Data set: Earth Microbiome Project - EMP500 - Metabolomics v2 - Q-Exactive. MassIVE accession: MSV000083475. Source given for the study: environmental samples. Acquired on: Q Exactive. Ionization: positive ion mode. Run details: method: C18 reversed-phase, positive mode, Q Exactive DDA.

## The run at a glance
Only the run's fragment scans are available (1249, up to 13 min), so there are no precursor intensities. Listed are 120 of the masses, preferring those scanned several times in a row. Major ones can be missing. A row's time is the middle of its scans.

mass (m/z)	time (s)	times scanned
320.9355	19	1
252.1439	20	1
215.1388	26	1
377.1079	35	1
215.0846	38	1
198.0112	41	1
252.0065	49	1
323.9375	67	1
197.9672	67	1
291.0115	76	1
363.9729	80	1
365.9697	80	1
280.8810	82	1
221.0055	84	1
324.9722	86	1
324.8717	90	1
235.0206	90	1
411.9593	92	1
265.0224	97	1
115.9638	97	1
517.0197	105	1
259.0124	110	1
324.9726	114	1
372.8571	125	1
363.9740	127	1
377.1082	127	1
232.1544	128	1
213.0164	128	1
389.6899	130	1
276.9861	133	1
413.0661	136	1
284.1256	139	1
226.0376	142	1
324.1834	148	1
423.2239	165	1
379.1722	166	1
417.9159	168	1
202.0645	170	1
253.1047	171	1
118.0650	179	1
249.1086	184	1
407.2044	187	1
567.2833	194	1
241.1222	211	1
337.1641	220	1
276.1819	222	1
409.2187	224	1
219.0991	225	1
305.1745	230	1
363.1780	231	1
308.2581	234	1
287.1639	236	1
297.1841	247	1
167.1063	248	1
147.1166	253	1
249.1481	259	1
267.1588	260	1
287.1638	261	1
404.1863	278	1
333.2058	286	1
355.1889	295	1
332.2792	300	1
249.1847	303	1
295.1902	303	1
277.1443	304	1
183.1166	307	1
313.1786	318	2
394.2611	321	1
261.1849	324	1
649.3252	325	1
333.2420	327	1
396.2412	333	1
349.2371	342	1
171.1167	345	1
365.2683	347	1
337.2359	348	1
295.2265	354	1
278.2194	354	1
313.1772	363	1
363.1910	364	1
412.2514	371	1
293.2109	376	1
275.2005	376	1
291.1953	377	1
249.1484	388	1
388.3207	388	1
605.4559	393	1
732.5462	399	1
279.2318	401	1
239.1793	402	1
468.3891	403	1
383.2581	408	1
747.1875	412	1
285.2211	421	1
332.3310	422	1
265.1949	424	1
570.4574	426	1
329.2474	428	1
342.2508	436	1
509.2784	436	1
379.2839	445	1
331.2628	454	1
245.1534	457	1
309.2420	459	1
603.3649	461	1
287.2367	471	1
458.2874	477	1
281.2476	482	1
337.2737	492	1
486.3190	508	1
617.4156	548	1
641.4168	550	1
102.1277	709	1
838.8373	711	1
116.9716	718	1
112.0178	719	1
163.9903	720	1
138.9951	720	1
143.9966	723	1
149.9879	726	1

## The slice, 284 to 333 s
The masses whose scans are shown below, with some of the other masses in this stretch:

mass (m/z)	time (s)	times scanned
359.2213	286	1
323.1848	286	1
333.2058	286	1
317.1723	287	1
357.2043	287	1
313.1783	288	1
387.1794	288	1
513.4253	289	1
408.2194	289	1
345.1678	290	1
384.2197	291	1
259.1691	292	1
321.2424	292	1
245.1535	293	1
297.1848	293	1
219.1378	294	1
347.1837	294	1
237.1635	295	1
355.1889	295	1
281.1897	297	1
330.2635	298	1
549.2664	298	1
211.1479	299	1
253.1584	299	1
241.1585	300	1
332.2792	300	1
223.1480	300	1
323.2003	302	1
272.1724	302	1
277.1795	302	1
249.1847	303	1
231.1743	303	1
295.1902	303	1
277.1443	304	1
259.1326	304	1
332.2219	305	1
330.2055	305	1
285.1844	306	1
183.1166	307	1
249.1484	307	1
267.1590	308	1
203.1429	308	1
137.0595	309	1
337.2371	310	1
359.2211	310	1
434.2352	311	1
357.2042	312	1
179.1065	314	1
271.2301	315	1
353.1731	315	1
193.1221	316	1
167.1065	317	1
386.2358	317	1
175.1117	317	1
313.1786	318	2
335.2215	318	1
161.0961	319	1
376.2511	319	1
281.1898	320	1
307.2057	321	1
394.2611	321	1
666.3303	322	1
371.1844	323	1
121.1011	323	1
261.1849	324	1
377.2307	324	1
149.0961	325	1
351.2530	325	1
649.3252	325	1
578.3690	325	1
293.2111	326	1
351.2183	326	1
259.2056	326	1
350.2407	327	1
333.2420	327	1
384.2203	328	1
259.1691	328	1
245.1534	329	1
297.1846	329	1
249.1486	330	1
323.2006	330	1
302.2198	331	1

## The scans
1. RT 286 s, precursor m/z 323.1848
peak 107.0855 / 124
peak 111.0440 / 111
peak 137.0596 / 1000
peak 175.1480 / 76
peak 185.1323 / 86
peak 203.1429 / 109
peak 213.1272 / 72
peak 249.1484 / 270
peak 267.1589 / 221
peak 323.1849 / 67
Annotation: Likely formula C18H26O5 ([M+H]+, ion C18H27O5+).
Annotated peaks: 107.0855: C8H11+ | 111.0440: C6H7O2+ | 137.0596: C8H9O2+ | 175.1480: C13H19+ | 185.1323: C14H17+ | 203.1429: C14H19O+ | 213.1272: C15H17O+ | 249.1484: C15H21O3+ | 267.1589: C15H23O4+ | 323.1849: C18H27O5+ precursor

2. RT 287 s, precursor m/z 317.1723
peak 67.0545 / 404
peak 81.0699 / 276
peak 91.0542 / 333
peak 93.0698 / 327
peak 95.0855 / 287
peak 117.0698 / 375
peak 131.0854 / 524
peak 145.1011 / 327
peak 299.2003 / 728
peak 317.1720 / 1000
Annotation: The ion is C17H26NaO4+. This ion alone may not settle the call.
Annotated peaks: 67.0545: C5H7+ | 81.0699: C6H9+ | 91.0542: C7H7+ | 93.0698: C7H9+ | 95.0855: C7H11+ | 117.0698: C9H9+ | 131.0854: C10H11+ | 317.1720: C17H26NaO4+ precursor

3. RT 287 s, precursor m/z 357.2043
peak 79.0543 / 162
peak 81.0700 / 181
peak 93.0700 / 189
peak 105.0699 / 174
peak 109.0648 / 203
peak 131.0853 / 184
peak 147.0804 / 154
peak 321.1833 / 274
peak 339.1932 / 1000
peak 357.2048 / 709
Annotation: The ion is C22H29O4+.
Annotated peaks: 79.0543: C6H7+ | 81.0700: C6H9+ | 93.0700: C7H9+ | 105.0699: C8H9+ | 109.0648: C7H9O+ | 131.0853: C10H11+ | 147.0804: C10H11O+ | 357.2048: C22H29O4+ precursor

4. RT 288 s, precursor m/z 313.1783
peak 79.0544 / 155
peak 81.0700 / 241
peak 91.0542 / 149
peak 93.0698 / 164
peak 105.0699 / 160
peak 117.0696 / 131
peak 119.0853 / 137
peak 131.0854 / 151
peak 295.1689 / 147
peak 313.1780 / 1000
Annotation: Best ion formula, uncertain: C20H25O3+.
Annotated peaks: 79.0544: C6H7+ | 81.0700: C6H9+ | 91.0542: C7H7+ | 93.0698: C7H9+ | 105.0699: C8H9+ | 117.0696: C9H9+ | 119.0853: C9H11+ | 131.0854: C10H11+ | 295.1689: C20H23O2+ | 313.1780: C20H25O3+ precursor

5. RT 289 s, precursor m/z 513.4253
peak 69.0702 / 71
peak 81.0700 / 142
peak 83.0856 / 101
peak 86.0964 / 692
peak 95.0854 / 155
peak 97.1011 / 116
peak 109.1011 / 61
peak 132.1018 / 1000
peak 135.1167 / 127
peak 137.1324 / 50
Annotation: The ion is C29H57N2O5+. Likely class: Carboxylic acids and derivatives.
Annotated peaks: 69.0702: C5H9+ | 81.0700: C6H9+ | 83.0856: C6H11+ | 86.0964: C5H12N+ | 95.0854: C7H11+ | 97.1011: C7H13+ | 109.1011: C8H13+ | 132.1018: C6H14NO2+ | 135.1167: C10H15+ | 137.1324: C10H17+

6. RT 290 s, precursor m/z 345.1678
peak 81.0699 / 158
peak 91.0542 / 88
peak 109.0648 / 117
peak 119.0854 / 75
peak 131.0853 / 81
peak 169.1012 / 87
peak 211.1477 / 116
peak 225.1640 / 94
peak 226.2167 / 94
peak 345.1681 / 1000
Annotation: Comes out with scan 1, and the two masses fit one molecule, C18H26O5, as [M+H]+ there and [M+Na]+ here. From this scan alone: Fragments with one fitting formula: 169.1012 C13H13+, 131.0853 C10H11+, 119.0854 C9H11+, 109.0648 C7H9O+, 91.0542 C7H7+, 81.0699 C6H9+. Possible markers: 91.0542 (benzyl or tropylium).

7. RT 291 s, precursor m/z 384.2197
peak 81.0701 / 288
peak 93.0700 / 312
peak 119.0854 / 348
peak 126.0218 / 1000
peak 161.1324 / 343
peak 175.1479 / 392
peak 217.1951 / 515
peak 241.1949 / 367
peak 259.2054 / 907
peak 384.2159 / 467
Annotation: Tentatively the lipid FA 18:4 amide of taurine (C20H33NO4S, [M+H]+).
Annotated peaks: 81.0701: C6H9+ | 93.0700: C7H9+ | 119.0854: C9H11+ | 126.0218: C2H8NO3S+ | 161.1324: C12H17+ | 175.1479: C13H19+ | 217.1951: C16H25+ | 241.1949: C18H25+ | 259.2054: C18H27O+ | 384.2159: C20H34NO4S+ precursor

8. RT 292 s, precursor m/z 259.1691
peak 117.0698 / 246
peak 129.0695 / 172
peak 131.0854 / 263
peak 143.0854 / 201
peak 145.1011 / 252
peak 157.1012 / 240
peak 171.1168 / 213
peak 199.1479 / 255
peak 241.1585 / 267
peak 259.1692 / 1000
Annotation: Losses from the precursor: H2O to 241.1585, C2H4O2 to 199.1479. Fragments with one fitting formula: 171.1168 C13H15+, 157.1012 C12H13+, 143.0854 C11H11+, 131.0854 C10H11+, 129.0695 C10H9+, 117.0698 C9H9+.

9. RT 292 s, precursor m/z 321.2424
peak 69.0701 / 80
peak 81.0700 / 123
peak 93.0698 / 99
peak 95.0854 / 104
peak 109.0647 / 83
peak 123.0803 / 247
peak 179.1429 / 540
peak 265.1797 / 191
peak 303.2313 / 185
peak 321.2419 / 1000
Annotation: Tentatively the lipid FA 20:4;O (C20H32O3, [M+H]+).
Annotated peaks: 69.0701: C5H9+ | 81.0700: C6H9+ | 93.0698: C7H9+ | 95.0854: C7H11+ | 109.0647: C7H9O+ | 123.0803: C8H11O+ | 179.1429: C12H19O+ | 265.1797: C16H25O3+ | 303.2313: C20H31O2+ | 321.2419: C20H33O3+ precursor

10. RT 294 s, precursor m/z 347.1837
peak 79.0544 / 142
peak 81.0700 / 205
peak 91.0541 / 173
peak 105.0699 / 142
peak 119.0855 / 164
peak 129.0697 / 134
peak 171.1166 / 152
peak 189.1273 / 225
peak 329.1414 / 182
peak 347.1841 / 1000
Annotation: Best ion formula, uncertain: C20H27O5+.
Annotated peaks: 79.0544: C6H7+ | 81.0700: C6H9+ | 91.0541: C7H7+ | 105.0699: C8H9+ | 119.0855: C9H11+ | 129.0697: C10H9+ | 171.1166: C13H15+ | 189.1273: C13H17O+ | 347.1841: C20H27O5+ precursor

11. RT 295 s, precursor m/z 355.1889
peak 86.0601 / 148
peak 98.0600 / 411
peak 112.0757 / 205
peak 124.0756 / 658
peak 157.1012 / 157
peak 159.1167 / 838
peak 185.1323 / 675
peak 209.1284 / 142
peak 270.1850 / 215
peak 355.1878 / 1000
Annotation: Best ion formula, uncertain: C20H28NaO4+. A better scan would help confirm this.

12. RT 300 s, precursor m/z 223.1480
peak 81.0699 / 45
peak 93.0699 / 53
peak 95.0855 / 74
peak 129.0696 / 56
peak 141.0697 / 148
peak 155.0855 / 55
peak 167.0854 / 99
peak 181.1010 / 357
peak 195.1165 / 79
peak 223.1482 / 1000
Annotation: The ion is C17H19+.
Annotated peaks: 81.0699: C6H9+ | 93.0699: C7H9+ | 95.0855: C7H11+ | 129.0696: C10H9+ | 141.0697: C11H9+ | 155.0855: C12H11+ | 167.0854: C13H11+ | 181.1010: C14H13+ | 195.1165: C15H15+ | 223.1482: C17H19+ precursor

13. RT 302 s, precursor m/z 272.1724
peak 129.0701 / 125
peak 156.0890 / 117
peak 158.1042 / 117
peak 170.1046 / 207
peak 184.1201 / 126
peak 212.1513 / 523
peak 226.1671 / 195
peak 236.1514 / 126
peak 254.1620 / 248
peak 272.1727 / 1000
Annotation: The ion is C18H23O2+. The selected precursor is its M+1 isotope peak.

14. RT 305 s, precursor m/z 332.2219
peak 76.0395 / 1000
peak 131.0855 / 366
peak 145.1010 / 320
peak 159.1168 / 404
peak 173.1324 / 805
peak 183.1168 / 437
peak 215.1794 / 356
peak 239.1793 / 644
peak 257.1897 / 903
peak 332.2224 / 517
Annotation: The ion is C20H30NO3+. Likely class: Carboxylic acids and derivatives.
Annotated peaks: 76.0395: C2H6NO2+ | 131.0855: C10H11+ | 159.1168: C12H15+ | 173.1324: C13H17+ | 183.1168: C14H15+ | 215.1794: C16H23+ | 239.1793: C18H23+ | 257.1897: C18H25O+ | 332.2224: C20H30NO3+ precursor

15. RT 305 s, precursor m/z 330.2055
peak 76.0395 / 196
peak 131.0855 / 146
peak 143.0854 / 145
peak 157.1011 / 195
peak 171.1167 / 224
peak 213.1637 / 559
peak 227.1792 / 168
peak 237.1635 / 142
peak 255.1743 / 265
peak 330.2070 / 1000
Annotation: Best ion formula, uncertain: C20H28NO3+.
Annotated peaks: 76.0395: C2H6NO2+ | 131.0855: C10H11+ | 143.0854: C11H11+ | 157.1011: C12H13+ | 171.1167: C13H15+ | 213.1637: C16H21+ | 227.1792: C17H23+ | 237.1635: C18H21+ | 255.1743: C18H23O+ | 330.2070: C20H28NO3+ precursor

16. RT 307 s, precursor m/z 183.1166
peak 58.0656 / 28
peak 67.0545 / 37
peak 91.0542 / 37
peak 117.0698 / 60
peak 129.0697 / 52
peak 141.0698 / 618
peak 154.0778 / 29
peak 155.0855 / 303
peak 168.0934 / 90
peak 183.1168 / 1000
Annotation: The ion is C14H15+.
Annotated peaks: 67.0545: C5H7+ | 91.0542: C7H7+ | 117.0698: C9H9+ | 129.0697: C10H9+ | 141.0698: C11H9+ | 155.0855: C12H11+ | 168.0934: C13H12+• | 183.1168: C14H15+ precursor

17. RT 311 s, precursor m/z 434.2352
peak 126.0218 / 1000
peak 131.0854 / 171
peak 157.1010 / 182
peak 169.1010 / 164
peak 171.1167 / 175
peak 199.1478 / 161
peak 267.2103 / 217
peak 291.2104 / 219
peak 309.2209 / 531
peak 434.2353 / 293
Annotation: Tentatively the lipid FA 22:6;O amide of taurine (C24H37NO5S, [M+H-H2O]+).
Annotated peaks: 126.0218: C2H8NO3S+ | 131.0854: C10H11+ | 157.1010: C12H13+ | 169.1010: C13H13+ | 171.1167: C13H15+ | 199.1478: C15H19+ | 267.2103: C20H27+ | 291.2104: C22H27+ | 309.2209: C22H29O+ | 434.2353: C24H36NO4S+ precursor

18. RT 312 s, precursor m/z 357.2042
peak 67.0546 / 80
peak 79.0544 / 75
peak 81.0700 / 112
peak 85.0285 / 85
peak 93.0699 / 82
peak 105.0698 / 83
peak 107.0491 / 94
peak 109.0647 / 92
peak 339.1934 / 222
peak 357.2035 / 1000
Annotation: Likely formula C20H30O4 ([M+Na]+, ion C20H30NaO4+). This ion alone may not settle the call.
Annotated peaks: 67.0546: C5H7+ | 79.0544: C6H7+ | 81.0700: C6H9+ | 85.0285: C4H5O2+ | 93.0699: C7H9+ | 105.0698: C8H9+ | 107.0491: C7H7O+ | 109.0647: C7H9O+ | 339.1934: C20H28NaO3+ | 357.2035: C20H30NaO4+ precursor

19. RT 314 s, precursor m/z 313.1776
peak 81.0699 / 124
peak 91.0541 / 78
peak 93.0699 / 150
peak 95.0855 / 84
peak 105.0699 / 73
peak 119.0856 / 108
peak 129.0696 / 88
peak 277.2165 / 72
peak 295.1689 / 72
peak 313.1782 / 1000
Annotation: Best ion formula, uncertain: C20H25O3+.
Annotated peaks: 81.0699: C6H9+ | 91.0541: C7H7+ | 93.0699: C7H9+ | 95.0855: C7H11+ | 105.0699: C8H9+ | 119.0856: C9H11+ | 129.0696: C10H9+ | 295.1689: C20H23O2+ | 313.1782: C20H25O3+ precursor

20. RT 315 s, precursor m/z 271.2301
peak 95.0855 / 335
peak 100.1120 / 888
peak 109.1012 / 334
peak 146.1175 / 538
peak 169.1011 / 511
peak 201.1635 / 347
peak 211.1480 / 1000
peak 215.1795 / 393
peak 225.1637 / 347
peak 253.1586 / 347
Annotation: Not annotated.

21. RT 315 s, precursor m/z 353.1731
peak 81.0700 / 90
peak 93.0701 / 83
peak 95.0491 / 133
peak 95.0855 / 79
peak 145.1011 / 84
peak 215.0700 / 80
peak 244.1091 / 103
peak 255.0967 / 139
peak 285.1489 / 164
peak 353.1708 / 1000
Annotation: Best ion formula, uncertain: C20H26NaO4+. This ion alone may not settle the call.
Annotated peaks: 81.0700: C6H9+ | 93.0701: C7H9+ | 95.0491: C6H7O+ | 95.0855: C7H11+ | 215.0700: C13H11O3+ | 244.1091: C15H16O3+• | 285.1489: C18H21O3+ | 353.1708: C20H26NaO4+ precursor

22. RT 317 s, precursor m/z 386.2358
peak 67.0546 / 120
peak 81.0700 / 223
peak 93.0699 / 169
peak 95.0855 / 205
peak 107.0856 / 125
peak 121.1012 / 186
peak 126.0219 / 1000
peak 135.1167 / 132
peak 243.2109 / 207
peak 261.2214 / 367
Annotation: Tentatively the lipid FA 18:3 amide of taurine (C20H35NO4S, [M+H]+).
Annotated peaks: 67.0546: C5H7+ | 81.0700: C6H9+ | 93.0699: C7H9+ | 95.0855: C7H11+ | 107.0856: C8H11+ | 121.1012: C9H13+ | 126.0219: C2H8NO3S+ | 135.1167: C10H15+ | 243.2109: C18H27+ | 261.2214: C18H29O+

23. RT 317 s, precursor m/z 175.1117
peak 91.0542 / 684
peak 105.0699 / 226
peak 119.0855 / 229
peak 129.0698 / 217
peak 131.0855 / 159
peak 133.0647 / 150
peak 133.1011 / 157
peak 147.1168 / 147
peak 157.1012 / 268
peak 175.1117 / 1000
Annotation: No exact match. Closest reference: Dihydrojasmonic Acid, CCCCCC1C(=O)CCC1CC(=O)O ([M+H-2H2O]+ 177.1274), shifted by -2.0157 (-H2). Ion formula C12H15O+. The formula is firmer than the structure.
Annotated peaks: 91.0542: C7H7+ | 105.0699: C8H9+ | 119.0855: C9H11+ | 129.0698: C10H9+ | 131.0855: C10H11+ | 133.0647: C9H9O+ | 133.1011: C10H13+ | 147.1168: C11H15+ | 157.1012: C12H13+ | 175.1117: C12H15O+ precursor

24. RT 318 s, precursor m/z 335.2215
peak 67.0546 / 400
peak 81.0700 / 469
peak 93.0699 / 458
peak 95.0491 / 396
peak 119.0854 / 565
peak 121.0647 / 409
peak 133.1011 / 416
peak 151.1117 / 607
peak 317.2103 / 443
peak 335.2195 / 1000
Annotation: The ion is C20H31O4+. A better scan would help confirm this.
Chance of each structure for C20H32O5 [M+H-H2O]+: Thromboxane A2, CCCCCC(O)C=CC1OC2CC(O2)C1CC=CCCCC(=O)O 0.10 | PGI2, CCCCCC(O)C=CC1C(O)CC2OC(=CCCCC(=O)O)CC21 0.03 | not listed 0.87
Annotated peaks: 67.0546: C5H7+ | 81.0700: C6H9+ | 93.0699: C7H9+ | 95.0491: C6H7O+ | 119.0854: C9H11+ | 121.0647: C8H9O+ | 133.1011: C10H13+ | 151.1117: C10H15O+ | 317.2103: C20H29O3+ | 335.2195: C20H31O4+ precursor

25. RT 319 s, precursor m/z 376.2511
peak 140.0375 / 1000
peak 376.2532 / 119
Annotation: Likely formula C19H37NO4S ([M+H]+, ion C19H38NO4S+).
Chance of each structure for C19H37NO4S [M+H]+: 2-[[(Z)-hexadec-9-enoyl]-methylamino]ethanesulfonic acid, CCCCCCC=CCCCCCCCC(=O)N(C)CCS(=O)(=O)O 0.56 | not listed 0.44
Annotated peaks: 140.0375: C3H10NO3S+ | 376.2532: C19H38NO4S+ precursor

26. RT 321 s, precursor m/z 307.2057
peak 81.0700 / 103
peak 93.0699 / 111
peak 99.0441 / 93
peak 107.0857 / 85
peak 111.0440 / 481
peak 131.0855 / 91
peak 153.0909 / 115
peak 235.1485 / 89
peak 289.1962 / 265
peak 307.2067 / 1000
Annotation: The ion is C22H27O+. A better scan would help confirm this.
Annotated peaks: 81.0700: C6H9+ | 93.0699: C7H9+ | 107.0857: C8H11+ | 131.0855: C10H11+ | 235.1485: C18H19+ | 307.2067: C22H27O+ precursor

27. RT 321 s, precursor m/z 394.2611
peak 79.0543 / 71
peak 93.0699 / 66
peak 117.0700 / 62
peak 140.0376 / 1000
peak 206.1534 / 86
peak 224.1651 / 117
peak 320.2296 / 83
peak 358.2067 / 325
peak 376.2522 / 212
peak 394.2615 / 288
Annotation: Best ion formula, uncertain: C19H40NO5S+. This ion alone may not settle the call.
Annotated peaks: 79.0543: C6H7+ | 93.0699: C7H9+ | 117.0700: C9H9+ | 140.0376: C3H10NO3S+ | 206.1534: C13H20NO+ | 376.2522: C19H38NO4S+ | 394.2615: C19H40NO5S+ precursor

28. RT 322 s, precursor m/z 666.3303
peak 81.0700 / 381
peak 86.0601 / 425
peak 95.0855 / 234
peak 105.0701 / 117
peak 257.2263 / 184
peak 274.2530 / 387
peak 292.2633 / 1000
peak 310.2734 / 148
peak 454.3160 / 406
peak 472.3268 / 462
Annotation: Ranked ion formulas (unconfirmed): C34H52NO10S+, score 0.62. If C34H52NO10S+: assigned ions: 472.3268 C25H46NO7+, 454.3160 C25H44NO6+, 310.2734 C19H36NO2+, 292.2633 C19H34NO+, 274.2530 C19H32N+, 257.2263 C19H29+, 105.0701 C8H9+, 95.0855 C7H11+, 86.0601 C4H8NO+, 81.0700 C6H9+.

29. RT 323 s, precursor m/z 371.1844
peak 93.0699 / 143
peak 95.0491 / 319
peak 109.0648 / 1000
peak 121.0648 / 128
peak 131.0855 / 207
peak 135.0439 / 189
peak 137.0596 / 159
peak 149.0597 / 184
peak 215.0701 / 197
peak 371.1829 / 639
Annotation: The ion is C22H27O5+.
Annotated peaks: 93.0699: C7H9+ | 95.0491: C6H7O+ | 109.0648: C7H9O+ | 121.0648: C8H9O+ | 131.0855: C10H11+ | 135.0439: C8H7O2+ | 137.0596: C8H9O2+ | 149.0597: C9H9O2+ | 215.0701: C13H11O3+ | 371.1829: C22H27O5+ precursor

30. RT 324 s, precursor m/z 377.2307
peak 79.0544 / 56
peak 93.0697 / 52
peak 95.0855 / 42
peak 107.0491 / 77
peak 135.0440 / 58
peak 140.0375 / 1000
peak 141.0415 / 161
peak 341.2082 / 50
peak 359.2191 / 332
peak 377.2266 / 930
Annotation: Losses from the precursor: H2O to 359.2191. Fragments with one fitting formula: 107.0491 C7H7O+, 93.0697 C7H9+, 79.0544 C6H7+.

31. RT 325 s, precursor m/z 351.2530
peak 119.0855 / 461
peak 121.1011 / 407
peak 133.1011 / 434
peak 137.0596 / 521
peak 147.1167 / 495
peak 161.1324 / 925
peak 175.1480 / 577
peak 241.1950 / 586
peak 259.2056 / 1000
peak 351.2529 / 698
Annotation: Probably MG 18:4, C21H34O4, as [M+H]+.
Annotated peaks: 119.0855: C9H11+ | 121.1011: C9H13+ | 133.1011: C10H13+ | 137.0596: C8H9O2+ | 147.1167: C11H15+ | 161.1324: C12H17+ | 175.1480: C13H19+ | 241.1950: C18H25+ | 259.2056: C18H27O+ | 351.2529: C21H35O4+ precursor

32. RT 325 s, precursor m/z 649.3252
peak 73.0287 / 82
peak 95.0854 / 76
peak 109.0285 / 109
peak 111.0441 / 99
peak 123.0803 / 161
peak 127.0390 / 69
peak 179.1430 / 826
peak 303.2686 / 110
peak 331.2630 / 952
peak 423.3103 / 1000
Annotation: Ranked ion formulas (unconfirmed): C31H53O12S+, score 0.79. Top candidate: [M+H]+ of C31H52O12S. If C31H53O12S+: assigned product ions: 423.3103 C25H43O5+, 331.2630 C22H35O2+, 303.2686 C21H35O+, 179.1430 C12H19O+, 127.0390 C6H7O3+, 123.0803 C8H11O+, 111.0441 C6H7O2+, 109.0285 C6H5O2+, 95.0854 C7H11+, 73.0287 C3H5O2+.

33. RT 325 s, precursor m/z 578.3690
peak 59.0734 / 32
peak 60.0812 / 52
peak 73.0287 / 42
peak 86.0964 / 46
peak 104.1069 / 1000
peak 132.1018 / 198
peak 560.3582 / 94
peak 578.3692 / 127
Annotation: Best ion formula, uncertain: C32H52NO8+.
Annotated peaks: 60.0812: C3H10N+ | 73.0287: C3H5O2+ | 86.0964: C5H12N+ | 104.1069: C5H14NO+ | 132.1018: C6H14NO2+ | 560.3582: C32H50NO7+ | 578.3692: C32H52NO8+ precursor

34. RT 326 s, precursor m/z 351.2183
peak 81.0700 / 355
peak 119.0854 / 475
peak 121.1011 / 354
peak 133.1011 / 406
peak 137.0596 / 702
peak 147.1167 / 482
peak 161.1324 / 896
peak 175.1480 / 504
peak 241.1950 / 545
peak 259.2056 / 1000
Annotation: Fragments with one fitting formula: 161.1324 C12H17+, 147.1167 C11H15+, 137.0596 C8H9O2+, 133.1011 C10H13+, 121.1011 C9H13+, 119.0854 C9H11+, 81.0700 C6H9+.

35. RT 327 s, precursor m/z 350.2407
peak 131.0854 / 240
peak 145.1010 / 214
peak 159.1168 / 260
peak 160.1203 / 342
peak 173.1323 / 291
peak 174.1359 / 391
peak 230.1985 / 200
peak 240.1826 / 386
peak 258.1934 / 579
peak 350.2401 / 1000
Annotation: The ion is C21H33O4+. The selected precursor is its M+1 isotope peak.

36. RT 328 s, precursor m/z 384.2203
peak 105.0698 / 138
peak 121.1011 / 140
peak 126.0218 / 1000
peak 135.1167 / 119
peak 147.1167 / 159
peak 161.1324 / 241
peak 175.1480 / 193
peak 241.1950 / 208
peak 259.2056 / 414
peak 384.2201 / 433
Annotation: Tentatively the lipid FA 18:4 amide of taurine (C20H33NO4S, [M+H]+).
Annotated peaks: 105.0698: C8H9+ | 121.1011: C9H13+ | 126.0218: C2H8NO3S+ | 135.1167: C10H15+ | 147.1167: C11H15+ | 161.1324: C12H17+ | 175.1480: C13H19+ | 241.1950: C18H25+ | 259.2056: C18H27O+ | 384.2201: C20H34NO4S+ precursor

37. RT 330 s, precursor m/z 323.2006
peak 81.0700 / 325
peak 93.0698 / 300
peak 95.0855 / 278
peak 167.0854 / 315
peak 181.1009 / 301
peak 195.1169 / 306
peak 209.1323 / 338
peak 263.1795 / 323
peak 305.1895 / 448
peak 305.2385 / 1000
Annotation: Losses from the precursor: H2O to 305.1895, C2H4O2 to 263.1795. Fragments with one fitting formula: 95.0855 C7H11+, 93.0698 C7H9+, 81.0700 C6H9+.

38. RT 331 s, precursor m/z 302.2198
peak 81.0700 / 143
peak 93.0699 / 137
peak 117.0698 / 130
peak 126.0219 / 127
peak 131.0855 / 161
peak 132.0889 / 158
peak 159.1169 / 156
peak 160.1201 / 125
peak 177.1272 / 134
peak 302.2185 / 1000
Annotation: Best ion formula, uncertain: C20H29O2+. The selected precursor is its M+1 isotope peak.

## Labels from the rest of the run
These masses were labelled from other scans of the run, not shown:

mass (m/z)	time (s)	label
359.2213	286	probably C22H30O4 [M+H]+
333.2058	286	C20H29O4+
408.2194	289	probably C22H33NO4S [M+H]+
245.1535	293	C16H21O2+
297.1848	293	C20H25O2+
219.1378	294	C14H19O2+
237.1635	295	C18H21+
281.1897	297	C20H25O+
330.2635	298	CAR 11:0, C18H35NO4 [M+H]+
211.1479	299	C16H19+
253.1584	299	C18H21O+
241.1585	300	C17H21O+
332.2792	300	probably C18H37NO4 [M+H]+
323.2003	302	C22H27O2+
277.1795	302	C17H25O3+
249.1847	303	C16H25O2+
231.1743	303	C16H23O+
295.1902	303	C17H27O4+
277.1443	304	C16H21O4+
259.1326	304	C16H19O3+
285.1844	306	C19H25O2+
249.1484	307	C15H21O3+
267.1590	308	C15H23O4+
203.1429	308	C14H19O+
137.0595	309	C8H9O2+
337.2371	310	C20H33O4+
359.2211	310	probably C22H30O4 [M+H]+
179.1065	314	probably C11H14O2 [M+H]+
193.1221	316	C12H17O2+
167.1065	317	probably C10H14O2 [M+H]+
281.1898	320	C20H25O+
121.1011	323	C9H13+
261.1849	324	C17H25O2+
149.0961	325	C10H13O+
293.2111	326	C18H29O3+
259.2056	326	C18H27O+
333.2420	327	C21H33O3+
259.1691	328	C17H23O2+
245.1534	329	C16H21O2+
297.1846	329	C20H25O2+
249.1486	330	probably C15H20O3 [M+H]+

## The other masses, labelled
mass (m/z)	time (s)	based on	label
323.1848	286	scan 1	probably C18H26O5 [M+H]+
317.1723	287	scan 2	probably C17H26NaO4+
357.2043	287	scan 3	C22H29O4+
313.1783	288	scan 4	tentatively C20H25O3+
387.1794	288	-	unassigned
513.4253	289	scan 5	C29H57N2O5+
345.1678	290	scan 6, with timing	probably [M+Na]+ of the molecule that gives 323.1848 (C18H26O5)
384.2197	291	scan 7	tentatively FA 18:4 amide of taurine, C20H33NO4S [M+H]+
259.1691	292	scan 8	unassigned
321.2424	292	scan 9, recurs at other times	tentatively FA 20:4;O, C20H32O3 [M+H]+ (perhaps background, or a peak's tail)
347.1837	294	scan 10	tentatively C20H27O5+
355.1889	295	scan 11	tentatively C20H28NaO4+
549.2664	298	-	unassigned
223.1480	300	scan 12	C17H19+
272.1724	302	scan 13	perhaps an isotope peak of C18H23O2+
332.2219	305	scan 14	C20H30NO3+
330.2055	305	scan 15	tentatively C20H28NO3+
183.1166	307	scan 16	C14H15+
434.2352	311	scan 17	tentatively FA 22:6;O amide of taurine, C24H37NO5S [M+H-H2O]+
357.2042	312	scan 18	probably C20H30O4 [M+Na]+
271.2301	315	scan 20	unassigned
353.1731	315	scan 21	tentatively C20H26NaO4+
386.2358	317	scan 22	tentatively FA 18:3 amide of taurine, C20H35NO4S [M+H]+
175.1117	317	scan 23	C12H15O+
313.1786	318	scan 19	tentatively C20H25O3+
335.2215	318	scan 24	probably C20H31O4+
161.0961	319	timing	probably [M+H-H2O]+ of the molecule that gives 179.1065 (C11H14O2)
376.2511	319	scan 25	probably C19H37NO4S [M+H]+
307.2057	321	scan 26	probably C22H27O+
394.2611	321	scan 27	tentatively C19H40NO5S+
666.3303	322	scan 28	unassigned
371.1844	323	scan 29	C22H27O5+
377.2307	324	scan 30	unassigned
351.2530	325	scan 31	likely MG 18:4, C21H34O4 [M+H]+
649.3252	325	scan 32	unassigned
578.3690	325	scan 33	tentatively C32H52NO8+
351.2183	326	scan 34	unassigned
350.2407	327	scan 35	perhaps an isotope peak of C21H33O4+
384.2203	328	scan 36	tentatively FA 18:4 amide of taurine, C20H33NO4S [M+H]+
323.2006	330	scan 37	unassigned
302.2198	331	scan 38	perhaps an isotope peak of C20H29O2+

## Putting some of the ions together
- At 286 s, 2 masses probably come from one molecule, C18H26O5: 323.1848 [M+H]+ and 345.1678 [M+Na]+.
- At 314 s, 2 masses probably come from one molecule, C11H14O2: 179.1065 [M+H]+ and 161.0961 [M+H-H2O]+.